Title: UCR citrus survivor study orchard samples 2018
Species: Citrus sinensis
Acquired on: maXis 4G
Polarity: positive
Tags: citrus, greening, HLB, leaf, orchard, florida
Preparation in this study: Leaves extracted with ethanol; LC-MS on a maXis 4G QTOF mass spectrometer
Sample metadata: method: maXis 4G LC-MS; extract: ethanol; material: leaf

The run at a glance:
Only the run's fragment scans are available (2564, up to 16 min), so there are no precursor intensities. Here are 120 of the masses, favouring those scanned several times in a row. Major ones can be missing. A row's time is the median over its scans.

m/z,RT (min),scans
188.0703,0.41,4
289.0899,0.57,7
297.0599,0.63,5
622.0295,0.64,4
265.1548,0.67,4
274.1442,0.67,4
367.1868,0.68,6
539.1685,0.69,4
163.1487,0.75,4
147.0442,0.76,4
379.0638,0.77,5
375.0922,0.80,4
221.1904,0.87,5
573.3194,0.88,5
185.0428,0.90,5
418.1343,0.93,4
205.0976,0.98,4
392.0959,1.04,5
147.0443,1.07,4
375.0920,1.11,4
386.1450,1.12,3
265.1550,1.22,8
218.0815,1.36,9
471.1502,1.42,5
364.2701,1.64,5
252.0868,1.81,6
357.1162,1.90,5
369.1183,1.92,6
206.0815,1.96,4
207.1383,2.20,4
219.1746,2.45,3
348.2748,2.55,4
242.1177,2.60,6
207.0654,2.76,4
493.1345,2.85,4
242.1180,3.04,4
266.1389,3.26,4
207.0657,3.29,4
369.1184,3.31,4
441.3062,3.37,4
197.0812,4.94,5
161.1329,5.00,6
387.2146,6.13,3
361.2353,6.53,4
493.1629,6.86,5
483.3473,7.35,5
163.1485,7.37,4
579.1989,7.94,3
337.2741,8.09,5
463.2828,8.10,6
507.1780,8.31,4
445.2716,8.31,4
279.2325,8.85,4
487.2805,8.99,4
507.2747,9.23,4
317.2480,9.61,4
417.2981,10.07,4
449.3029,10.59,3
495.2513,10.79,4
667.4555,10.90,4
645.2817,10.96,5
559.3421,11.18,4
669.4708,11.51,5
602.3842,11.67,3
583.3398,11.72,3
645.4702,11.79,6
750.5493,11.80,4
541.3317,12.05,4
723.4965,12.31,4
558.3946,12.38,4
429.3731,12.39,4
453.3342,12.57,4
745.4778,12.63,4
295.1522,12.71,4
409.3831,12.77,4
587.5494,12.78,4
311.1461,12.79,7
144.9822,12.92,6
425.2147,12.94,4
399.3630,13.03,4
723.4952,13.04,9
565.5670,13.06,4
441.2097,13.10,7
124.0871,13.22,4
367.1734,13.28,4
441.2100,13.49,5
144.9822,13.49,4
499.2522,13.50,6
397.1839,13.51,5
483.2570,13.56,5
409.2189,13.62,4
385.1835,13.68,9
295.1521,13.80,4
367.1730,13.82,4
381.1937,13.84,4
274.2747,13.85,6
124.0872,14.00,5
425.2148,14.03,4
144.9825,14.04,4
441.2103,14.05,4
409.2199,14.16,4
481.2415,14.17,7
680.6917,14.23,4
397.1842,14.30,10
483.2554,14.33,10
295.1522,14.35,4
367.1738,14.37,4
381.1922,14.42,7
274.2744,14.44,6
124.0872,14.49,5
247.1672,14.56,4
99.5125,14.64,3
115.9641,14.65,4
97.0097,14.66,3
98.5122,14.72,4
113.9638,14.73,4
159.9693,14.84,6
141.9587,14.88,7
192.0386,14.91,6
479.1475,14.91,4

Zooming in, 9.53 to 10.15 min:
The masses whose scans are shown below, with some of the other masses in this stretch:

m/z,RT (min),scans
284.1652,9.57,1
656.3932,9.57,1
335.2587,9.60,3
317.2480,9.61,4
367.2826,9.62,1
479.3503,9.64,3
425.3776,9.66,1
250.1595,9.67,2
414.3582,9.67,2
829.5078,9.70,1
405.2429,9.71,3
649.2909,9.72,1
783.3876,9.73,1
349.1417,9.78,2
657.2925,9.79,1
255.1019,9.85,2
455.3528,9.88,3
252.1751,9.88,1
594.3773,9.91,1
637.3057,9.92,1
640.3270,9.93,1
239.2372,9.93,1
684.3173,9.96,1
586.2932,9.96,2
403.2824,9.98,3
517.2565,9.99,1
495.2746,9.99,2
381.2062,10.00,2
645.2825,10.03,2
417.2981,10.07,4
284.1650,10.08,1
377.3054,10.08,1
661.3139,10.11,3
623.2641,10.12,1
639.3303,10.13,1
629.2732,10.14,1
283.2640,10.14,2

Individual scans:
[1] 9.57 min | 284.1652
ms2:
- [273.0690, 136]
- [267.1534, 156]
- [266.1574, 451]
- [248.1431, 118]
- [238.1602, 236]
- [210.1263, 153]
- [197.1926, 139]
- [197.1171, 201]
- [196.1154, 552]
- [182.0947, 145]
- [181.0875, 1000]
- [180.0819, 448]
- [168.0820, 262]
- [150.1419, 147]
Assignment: Best ion formula, uncertain: C18H22NO2+. This scan alone may not settle the call.

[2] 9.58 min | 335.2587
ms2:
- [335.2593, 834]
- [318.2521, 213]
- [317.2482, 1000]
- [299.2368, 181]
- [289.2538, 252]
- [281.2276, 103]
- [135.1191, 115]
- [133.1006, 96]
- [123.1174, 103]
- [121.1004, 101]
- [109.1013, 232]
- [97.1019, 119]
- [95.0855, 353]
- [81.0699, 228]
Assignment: Composition C21H35O3+; not identified further.
Assigned peaks: 81.0699 C6H9+ | 95.0855 C7H11+ | 97.1019 C7H13+ | 109.1013 C8H13+ | 121.1004 C9H13+ | 123.1174 C9H15+ | 133.1006 C10H13+ | 281.2276 C21H29+ | 289.2538 C20H33O+ | 299.2368 C21H31O+ | 317.2482 C21H33O2+ | 335.2593 precursor

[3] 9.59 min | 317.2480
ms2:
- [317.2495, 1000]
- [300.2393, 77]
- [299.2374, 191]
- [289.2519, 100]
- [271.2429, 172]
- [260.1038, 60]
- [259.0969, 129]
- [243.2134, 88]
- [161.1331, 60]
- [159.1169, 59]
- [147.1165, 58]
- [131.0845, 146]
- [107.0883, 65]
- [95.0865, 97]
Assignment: Composition C21H33O2+; not identified further.

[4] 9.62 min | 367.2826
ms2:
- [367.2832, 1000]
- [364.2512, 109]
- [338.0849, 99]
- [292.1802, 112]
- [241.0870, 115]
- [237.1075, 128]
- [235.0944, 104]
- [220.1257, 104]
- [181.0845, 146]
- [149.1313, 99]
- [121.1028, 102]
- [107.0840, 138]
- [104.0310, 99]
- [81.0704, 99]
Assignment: Best ion formula, uncertain: C20H40NaO4+.

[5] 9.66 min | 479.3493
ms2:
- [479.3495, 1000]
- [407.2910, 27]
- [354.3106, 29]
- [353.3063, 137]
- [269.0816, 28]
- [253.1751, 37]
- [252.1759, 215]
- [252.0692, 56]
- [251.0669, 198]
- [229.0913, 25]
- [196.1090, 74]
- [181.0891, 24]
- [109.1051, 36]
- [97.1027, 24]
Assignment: Best ion formula, uncertain: C30H48NaO3+. This scan alone may not settle the call.

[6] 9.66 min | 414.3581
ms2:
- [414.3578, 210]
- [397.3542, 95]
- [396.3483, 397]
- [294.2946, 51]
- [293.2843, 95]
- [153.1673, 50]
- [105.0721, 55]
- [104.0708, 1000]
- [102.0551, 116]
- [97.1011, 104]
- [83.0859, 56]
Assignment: Composition C24H48NO4+; not identified further. Likely class: Carboxylic acids and derivatives.
Assigned peaks: 83.0859 C6H11+ | 97.1011 C7H13+ | 102.0551 C4H8NO2+ | 104.0708 C4H10NO2+ | 293.2843 C20H37O+ | 396.3483 C24H46NO3+ | 414.3578 precursor

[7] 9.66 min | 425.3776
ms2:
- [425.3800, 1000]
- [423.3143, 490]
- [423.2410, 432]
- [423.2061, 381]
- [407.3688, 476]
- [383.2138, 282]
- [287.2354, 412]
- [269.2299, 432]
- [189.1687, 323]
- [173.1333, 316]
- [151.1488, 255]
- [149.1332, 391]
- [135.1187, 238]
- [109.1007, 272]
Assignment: Best ion formula, uncertain: C30H49O+. Some main peaks are unassigned, so the spectrum may be mixed.

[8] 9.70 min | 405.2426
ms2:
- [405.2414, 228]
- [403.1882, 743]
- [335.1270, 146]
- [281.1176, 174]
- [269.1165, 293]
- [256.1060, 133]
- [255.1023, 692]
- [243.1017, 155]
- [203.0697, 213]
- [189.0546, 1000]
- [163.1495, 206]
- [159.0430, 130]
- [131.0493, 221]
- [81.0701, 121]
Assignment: Small ions: 81.0701 C6H9+. No confident formula. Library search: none.

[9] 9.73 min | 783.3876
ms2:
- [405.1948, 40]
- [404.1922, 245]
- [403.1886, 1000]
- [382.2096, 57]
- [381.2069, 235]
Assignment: Best ion formula, uncertain: C48H56NaO8+.
Assigned peaks: 381.2069 C24H29O4+ | 403.1886 C24H28NaO4+

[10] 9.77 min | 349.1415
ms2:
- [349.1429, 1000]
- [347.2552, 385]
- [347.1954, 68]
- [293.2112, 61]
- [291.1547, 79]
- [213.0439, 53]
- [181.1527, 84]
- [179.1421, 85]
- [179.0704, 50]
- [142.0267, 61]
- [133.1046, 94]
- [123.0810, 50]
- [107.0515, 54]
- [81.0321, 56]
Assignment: Best ion formula, uncertain: C20H22NaO4+. This scan alone may not settle the call.

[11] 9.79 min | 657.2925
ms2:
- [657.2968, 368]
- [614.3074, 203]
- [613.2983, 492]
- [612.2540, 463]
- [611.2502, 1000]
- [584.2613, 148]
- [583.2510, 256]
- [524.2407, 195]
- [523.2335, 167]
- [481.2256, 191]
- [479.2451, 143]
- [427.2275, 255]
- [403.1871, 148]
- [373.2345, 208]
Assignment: Best ion formula, uncertain: C36H41N4O8+.
Assigned peaks: 403.1871 C21H27N2O6+ | 427.2275 C29H31O3+ | 479.2451 C30H31N4O2+ | 524.2407 C28H34N3O7+ | 611.2502 C34H35N4O7+ | 657.2968 precursor

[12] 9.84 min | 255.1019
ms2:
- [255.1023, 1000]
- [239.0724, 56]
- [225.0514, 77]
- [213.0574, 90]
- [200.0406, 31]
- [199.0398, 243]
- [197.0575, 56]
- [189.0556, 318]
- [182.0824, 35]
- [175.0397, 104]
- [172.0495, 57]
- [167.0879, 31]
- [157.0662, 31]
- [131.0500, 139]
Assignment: Tentatively 3-(alpha,alpha-dimethylallyl)psoralen, C=CC(C)(C)c1cc2cc3ccoc3cc2oc1=O (C16H14O3, [M+H]+). Likely class: Coumarins and derivatives.
Ranked candidates for C16H14O3 [M+H]+: 3-(alpha,alpha-dimethylallyl)psoralen, C=CC(C)(C)c1cc2cc3ccoc3cc2oc1=O (58%) | not listed (42%)
Assigned peaks: 131.0500 C9H7O+ | 175.0397 C10H7O3+ | 189.0556 C11H9O3+ | 199.0398 C12H7O3+ | 255.1023 precursor

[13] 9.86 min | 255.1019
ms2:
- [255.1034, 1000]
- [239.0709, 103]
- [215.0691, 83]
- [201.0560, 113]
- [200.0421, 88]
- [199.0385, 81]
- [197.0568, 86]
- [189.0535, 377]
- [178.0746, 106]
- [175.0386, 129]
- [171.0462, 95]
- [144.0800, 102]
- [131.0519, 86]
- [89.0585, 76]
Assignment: Neutral losses: C4H8 to 199.0385. No confident formula. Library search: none.

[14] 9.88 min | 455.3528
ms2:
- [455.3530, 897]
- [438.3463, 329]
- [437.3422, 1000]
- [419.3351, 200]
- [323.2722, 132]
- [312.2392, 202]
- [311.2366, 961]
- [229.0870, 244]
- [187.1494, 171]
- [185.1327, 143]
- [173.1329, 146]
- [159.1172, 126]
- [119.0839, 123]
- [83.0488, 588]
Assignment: Ion C30H47O3+, likely [M+H]+ of C30H46O3; structure open.
Assigned peaks: 83.0488 C5H7O+ | 159.1172 C12H15+ | 173.1329 C13H17+ | 185.1327 C14H17+ | 229.0870 C14H13O3+ | 311.2366 C22H31O+ | 437.3422 C30H45O2+ | 455.3530 precursor

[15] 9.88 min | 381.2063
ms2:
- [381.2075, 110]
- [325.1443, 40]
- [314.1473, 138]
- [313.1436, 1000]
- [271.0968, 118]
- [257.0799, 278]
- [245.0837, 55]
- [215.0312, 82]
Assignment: Ion C24H29O4+, likely [M+H]+ of C24H28O4; structure open. This scan alone may not settle the call.
Assigned peaks: 271.0968 C16H15O4+ | 313.1436 C19H21O4+ | 325.1443 C20H21O4+ | 381.2075 precursor

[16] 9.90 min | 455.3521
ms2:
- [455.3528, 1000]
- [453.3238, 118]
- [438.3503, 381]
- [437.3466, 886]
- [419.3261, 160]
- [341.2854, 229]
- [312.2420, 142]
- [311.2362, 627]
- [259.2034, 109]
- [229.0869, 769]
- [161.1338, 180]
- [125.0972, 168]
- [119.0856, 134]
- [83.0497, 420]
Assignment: Composition C30H47O3+; not identified further.
Assigned peaks: 83.0497 C5H7O+ | 119.0856 C9H11+ | 229.0869 C14H13O3+ | 311.2362 C22H31O+ | 341.2854 C24H37O+ | 455.3528 precursor

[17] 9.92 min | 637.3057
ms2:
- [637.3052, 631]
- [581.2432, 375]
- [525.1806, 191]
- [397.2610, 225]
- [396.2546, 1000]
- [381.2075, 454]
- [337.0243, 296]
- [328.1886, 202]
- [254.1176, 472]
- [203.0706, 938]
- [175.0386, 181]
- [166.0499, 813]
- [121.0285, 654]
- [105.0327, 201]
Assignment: Neutral losses: C4H8 to 581.2432. No confident formula. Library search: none.

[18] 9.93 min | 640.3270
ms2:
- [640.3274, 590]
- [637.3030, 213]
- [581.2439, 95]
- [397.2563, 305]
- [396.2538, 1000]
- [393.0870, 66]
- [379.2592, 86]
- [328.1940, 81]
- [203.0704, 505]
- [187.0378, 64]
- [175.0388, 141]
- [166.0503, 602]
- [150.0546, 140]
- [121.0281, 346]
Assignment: Small ions: 121.0281 C7H5O2+. Formula candidates: C31H50N3O9S+ 0.12. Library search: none.

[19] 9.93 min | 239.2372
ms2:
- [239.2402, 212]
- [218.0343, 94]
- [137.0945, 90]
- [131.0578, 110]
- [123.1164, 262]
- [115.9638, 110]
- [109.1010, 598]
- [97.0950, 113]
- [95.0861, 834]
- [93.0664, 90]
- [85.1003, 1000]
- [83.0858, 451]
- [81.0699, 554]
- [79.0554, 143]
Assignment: Composition C16H31O+; not identified further. Likely class: Fatty Acyls. This scan alone may not settle the call.
Ranked candidates for C16H32O2 [M+H-H2O]+: Palmitic acid, CCCCCCCCCCCCCCCC(=O)O (47%) | 2,3-dimethyltetradecanoic acid, CCCCCCCCCCCC(C)C(C)C(=O)O (5%) | not listed (48%)
Assigned peaks: 81.0699 C6H9+ | 83.0858 C6H11+ | 85.1003 C6H13+ | 95.0861 C7H11+ | 109.1010 C8H13+ | 123.1164 C9H15+

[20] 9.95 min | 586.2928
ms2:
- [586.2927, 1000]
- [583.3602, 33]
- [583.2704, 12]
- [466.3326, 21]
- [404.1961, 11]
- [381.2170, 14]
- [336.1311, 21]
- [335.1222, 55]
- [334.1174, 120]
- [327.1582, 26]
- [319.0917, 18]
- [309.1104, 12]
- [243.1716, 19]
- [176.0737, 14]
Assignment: No confident formula. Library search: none.

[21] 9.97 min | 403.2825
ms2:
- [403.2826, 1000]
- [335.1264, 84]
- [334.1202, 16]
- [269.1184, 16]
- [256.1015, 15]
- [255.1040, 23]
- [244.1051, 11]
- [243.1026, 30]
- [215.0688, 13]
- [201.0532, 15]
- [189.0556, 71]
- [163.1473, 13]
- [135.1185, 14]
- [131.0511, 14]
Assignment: Best ion formula, uncertain: C23H40NaO4+. This ion alone may not settle the call.

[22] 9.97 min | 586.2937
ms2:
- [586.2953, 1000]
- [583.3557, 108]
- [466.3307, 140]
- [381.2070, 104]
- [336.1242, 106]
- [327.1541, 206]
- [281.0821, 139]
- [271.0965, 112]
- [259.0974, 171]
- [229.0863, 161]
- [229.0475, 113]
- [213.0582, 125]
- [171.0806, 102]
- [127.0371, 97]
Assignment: Best ion formula, uncertain: C22H44N5O13+.
Assigned peaks: 127.0371 C4H5N3O2+• | 171.0806 C12H11O+ | 229.0475 C11H7N3O3+• | 229.0863 C14H13O3+ | 271.0965 C16H15O4+ | 336.1242 C8H22N3O11+ | 586.2953 precursor

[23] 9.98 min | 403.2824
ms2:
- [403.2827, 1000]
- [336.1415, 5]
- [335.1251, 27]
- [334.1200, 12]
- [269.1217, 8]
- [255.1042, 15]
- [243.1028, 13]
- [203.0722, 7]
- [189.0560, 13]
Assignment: Best ion formula, uncertain: C23H40NaO4+. This ion alone may not settle the call.

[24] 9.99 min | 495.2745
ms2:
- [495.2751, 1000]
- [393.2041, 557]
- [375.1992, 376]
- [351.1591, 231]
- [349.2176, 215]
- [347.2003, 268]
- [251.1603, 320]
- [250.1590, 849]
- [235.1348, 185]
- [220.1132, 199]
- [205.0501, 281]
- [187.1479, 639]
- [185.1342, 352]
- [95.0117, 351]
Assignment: Neutral losses: C6H10O4 to 349.2176. No confident formula. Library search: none.

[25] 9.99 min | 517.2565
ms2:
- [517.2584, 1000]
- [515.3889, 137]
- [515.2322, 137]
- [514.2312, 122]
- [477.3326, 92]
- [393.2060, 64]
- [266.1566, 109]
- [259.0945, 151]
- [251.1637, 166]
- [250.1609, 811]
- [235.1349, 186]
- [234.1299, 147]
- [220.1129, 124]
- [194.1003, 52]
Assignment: Best ion formula, uncertain: C30H38NaO6+. This ion alone may not settle the call.

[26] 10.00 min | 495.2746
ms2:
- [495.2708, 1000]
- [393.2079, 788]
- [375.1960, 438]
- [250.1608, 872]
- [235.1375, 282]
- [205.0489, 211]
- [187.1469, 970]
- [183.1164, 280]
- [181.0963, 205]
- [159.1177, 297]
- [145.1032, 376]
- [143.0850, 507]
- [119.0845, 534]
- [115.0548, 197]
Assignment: Small ions: 115.0548 C9H7+. No confident formula. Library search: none.

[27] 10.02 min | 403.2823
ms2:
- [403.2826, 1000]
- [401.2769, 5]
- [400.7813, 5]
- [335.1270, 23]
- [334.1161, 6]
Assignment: Best ion formula, uncertain: C23H40NaO4+. This ion alone may not settle the call.

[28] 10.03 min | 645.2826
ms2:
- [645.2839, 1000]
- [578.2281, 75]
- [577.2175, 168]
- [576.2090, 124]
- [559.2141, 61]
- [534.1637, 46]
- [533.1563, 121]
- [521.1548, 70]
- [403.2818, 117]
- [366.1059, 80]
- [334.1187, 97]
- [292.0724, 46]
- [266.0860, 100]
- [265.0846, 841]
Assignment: Best ion formula, uncertain: C39H42NaO7+.
Assigned peaks: 265.0846 C15H14NaO3+ | 334.1187 C19H19NaO4+• | 533.1563 C31H26NaO7+ | 645.2839 precursor

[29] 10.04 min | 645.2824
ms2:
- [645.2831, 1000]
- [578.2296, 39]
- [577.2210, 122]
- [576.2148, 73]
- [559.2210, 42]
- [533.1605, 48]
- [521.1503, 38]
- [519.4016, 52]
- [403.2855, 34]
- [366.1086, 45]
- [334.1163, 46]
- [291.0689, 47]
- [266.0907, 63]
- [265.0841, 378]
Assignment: Best ion formula, uncertain: C39H42NaO7+.
Assigned peaks: 265.0841 C15H14NaO3+ | 266.0907 C15H15NaO3+• | 366.1086 C19H19NaO6+• | 577.2210 C34H34NaO7+ | 645.2831 precursor

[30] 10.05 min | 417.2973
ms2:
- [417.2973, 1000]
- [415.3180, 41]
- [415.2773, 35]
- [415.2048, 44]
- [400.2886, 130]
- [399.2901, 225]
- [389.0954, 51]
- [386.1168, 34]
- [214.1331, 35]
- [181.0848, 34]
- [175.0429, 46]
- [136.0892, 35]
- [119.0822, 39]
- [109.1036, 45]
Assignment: Best ion formula, uncertain: C24H42NaO4+. This scan alone may not settle the call.

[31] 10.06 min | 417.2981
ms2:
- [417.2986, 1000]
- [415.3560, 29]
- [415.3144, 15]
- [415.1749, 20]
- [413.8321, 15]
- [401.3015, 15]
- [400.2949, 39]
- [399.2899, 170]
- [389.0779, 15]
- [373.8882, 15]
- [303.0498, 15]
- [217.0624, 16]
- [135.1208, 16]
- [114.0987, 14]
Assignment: Best ion formula, uncertain: C24H42NaO4+. This scan alone may not settle the call.

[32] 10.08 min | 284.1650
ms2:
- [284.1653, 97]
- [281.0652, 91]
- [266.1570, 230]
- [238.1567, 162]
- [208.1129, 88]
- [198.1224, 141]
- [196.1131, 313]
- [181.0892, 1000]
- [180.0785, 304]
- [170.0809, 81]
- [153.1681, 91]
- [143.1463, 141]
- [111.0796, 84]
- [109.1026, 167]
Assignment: Ion C18H22NO2+, likely [M+H]+ of C18H21NO2; structure open.
Assigned peaks: 111.0796 C7H11O+ | 181.0892 C13H11N+• | 196.1131 C14H14N+ | 208.1129 C15H14N+ | 284.1653 precursor

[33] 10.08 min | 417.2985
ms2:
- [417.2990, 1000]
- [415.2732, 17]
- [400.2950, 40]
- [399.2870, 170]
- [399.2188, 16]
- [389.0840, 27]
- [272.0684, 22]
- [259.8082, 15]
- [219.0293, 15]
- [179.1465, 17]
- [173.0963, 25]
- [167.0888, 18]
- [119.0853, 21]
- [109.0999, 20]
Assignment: Best ion formula, uncertain: C24H42NaO4+.
Assigned peaks: 119.0853 C9H11+ | 173.0963 C12H13O+ | 399.2870 C24H40NaO3+ | 400.2950 C24H41NaO3+• | 417.2990 precursor

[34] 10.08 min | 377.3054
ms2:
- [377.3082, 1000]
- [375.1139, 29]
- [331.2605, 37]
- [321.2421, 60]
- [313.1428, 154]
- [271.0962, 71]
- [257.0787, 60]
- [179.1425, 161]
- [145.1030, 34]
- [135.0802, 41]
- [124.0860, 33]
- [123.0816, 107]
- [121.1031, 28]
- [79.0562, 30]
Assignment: Neutral losses: C4H8 to 321.2421. Small ions: 135.0802 C9H11O+. No confident formula. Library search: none.

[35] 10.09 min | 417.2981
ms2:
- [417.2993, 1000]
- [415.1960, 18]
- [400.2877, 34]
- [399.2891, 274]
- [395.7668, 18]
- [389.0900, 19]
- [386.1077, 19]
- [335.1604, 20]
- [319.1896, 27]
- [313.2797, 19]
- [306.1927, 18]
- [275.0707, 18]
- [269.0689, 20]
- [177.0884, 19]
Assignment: Best ion formula, uncertain: C24H42NaO4+. This scan alone may not settle the call.

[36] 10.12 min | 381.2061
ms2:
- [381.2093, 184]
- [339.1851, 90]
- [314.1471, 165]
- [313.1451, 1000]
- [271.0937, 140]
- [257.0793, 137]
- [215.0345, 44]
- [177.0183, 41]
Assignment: Composition C24H29O4+; not identified further. This scan alone may not settle the call.

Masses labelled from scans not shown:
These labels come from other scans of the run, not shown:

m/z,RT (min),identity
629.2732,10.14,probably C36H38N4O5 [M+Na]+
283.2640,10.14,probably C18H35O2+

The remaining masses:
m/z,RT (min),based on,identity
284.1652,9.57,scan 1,tentatively C18H22NO2+
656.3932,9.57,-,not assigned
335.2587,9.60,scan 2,C21H35O3+
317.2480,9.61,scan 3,probably C21H33O2+
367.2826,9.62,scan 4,tentatively C20H40NaO4+
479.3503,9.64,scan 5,tentatively C30H48NaO3+
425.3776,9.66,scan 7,tentatively C30H49O+ (the spectrum may be mixed)
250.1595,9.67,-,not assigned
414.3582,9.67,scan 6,C24H48NO4+
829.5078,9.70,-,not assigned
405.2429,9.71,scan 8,not assigned
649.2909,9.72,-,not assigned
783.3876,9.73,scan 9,tentatively C48H56NaO8+
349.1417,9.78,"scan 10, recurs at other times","tentatively C20H22NaO4+ (perhaps background, or a peak's tail)"
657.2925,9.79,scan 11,tentatively C36H41N4O8+
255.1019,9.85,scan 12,"tentatively 3-(alpha,alpha-dimethylallyl)psoralen, C16H14O3 [M+H]+"
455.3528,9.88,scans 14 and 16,probably C30H46O3 [M+H]+
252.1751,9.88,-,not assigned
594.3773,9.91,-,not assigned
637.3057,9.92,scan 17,not assigned
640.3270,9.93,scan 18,not assigned
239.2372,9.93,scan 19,probably C16H31O+
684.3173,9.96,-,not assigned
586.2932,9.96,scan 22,tentatively C22H44N5O13+
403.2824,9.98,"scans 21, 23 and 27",tentatively C23H40NaO4+
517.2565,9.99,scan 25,tentatively C30H38NaO6+
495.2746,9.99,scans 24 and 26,not assigned
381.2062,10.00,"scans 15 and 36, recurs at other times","probably C24H28O4 [M+H]+ (perhaps background, or a peak's tail)"
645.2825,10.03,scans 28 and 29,tentatively C39H42NaO7+
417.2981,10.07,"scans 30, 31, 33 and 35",tentatively C24H42NaO4+
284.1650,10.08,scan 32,probably C18H21NO2 [M+H]+
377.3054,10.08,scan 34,not assigned
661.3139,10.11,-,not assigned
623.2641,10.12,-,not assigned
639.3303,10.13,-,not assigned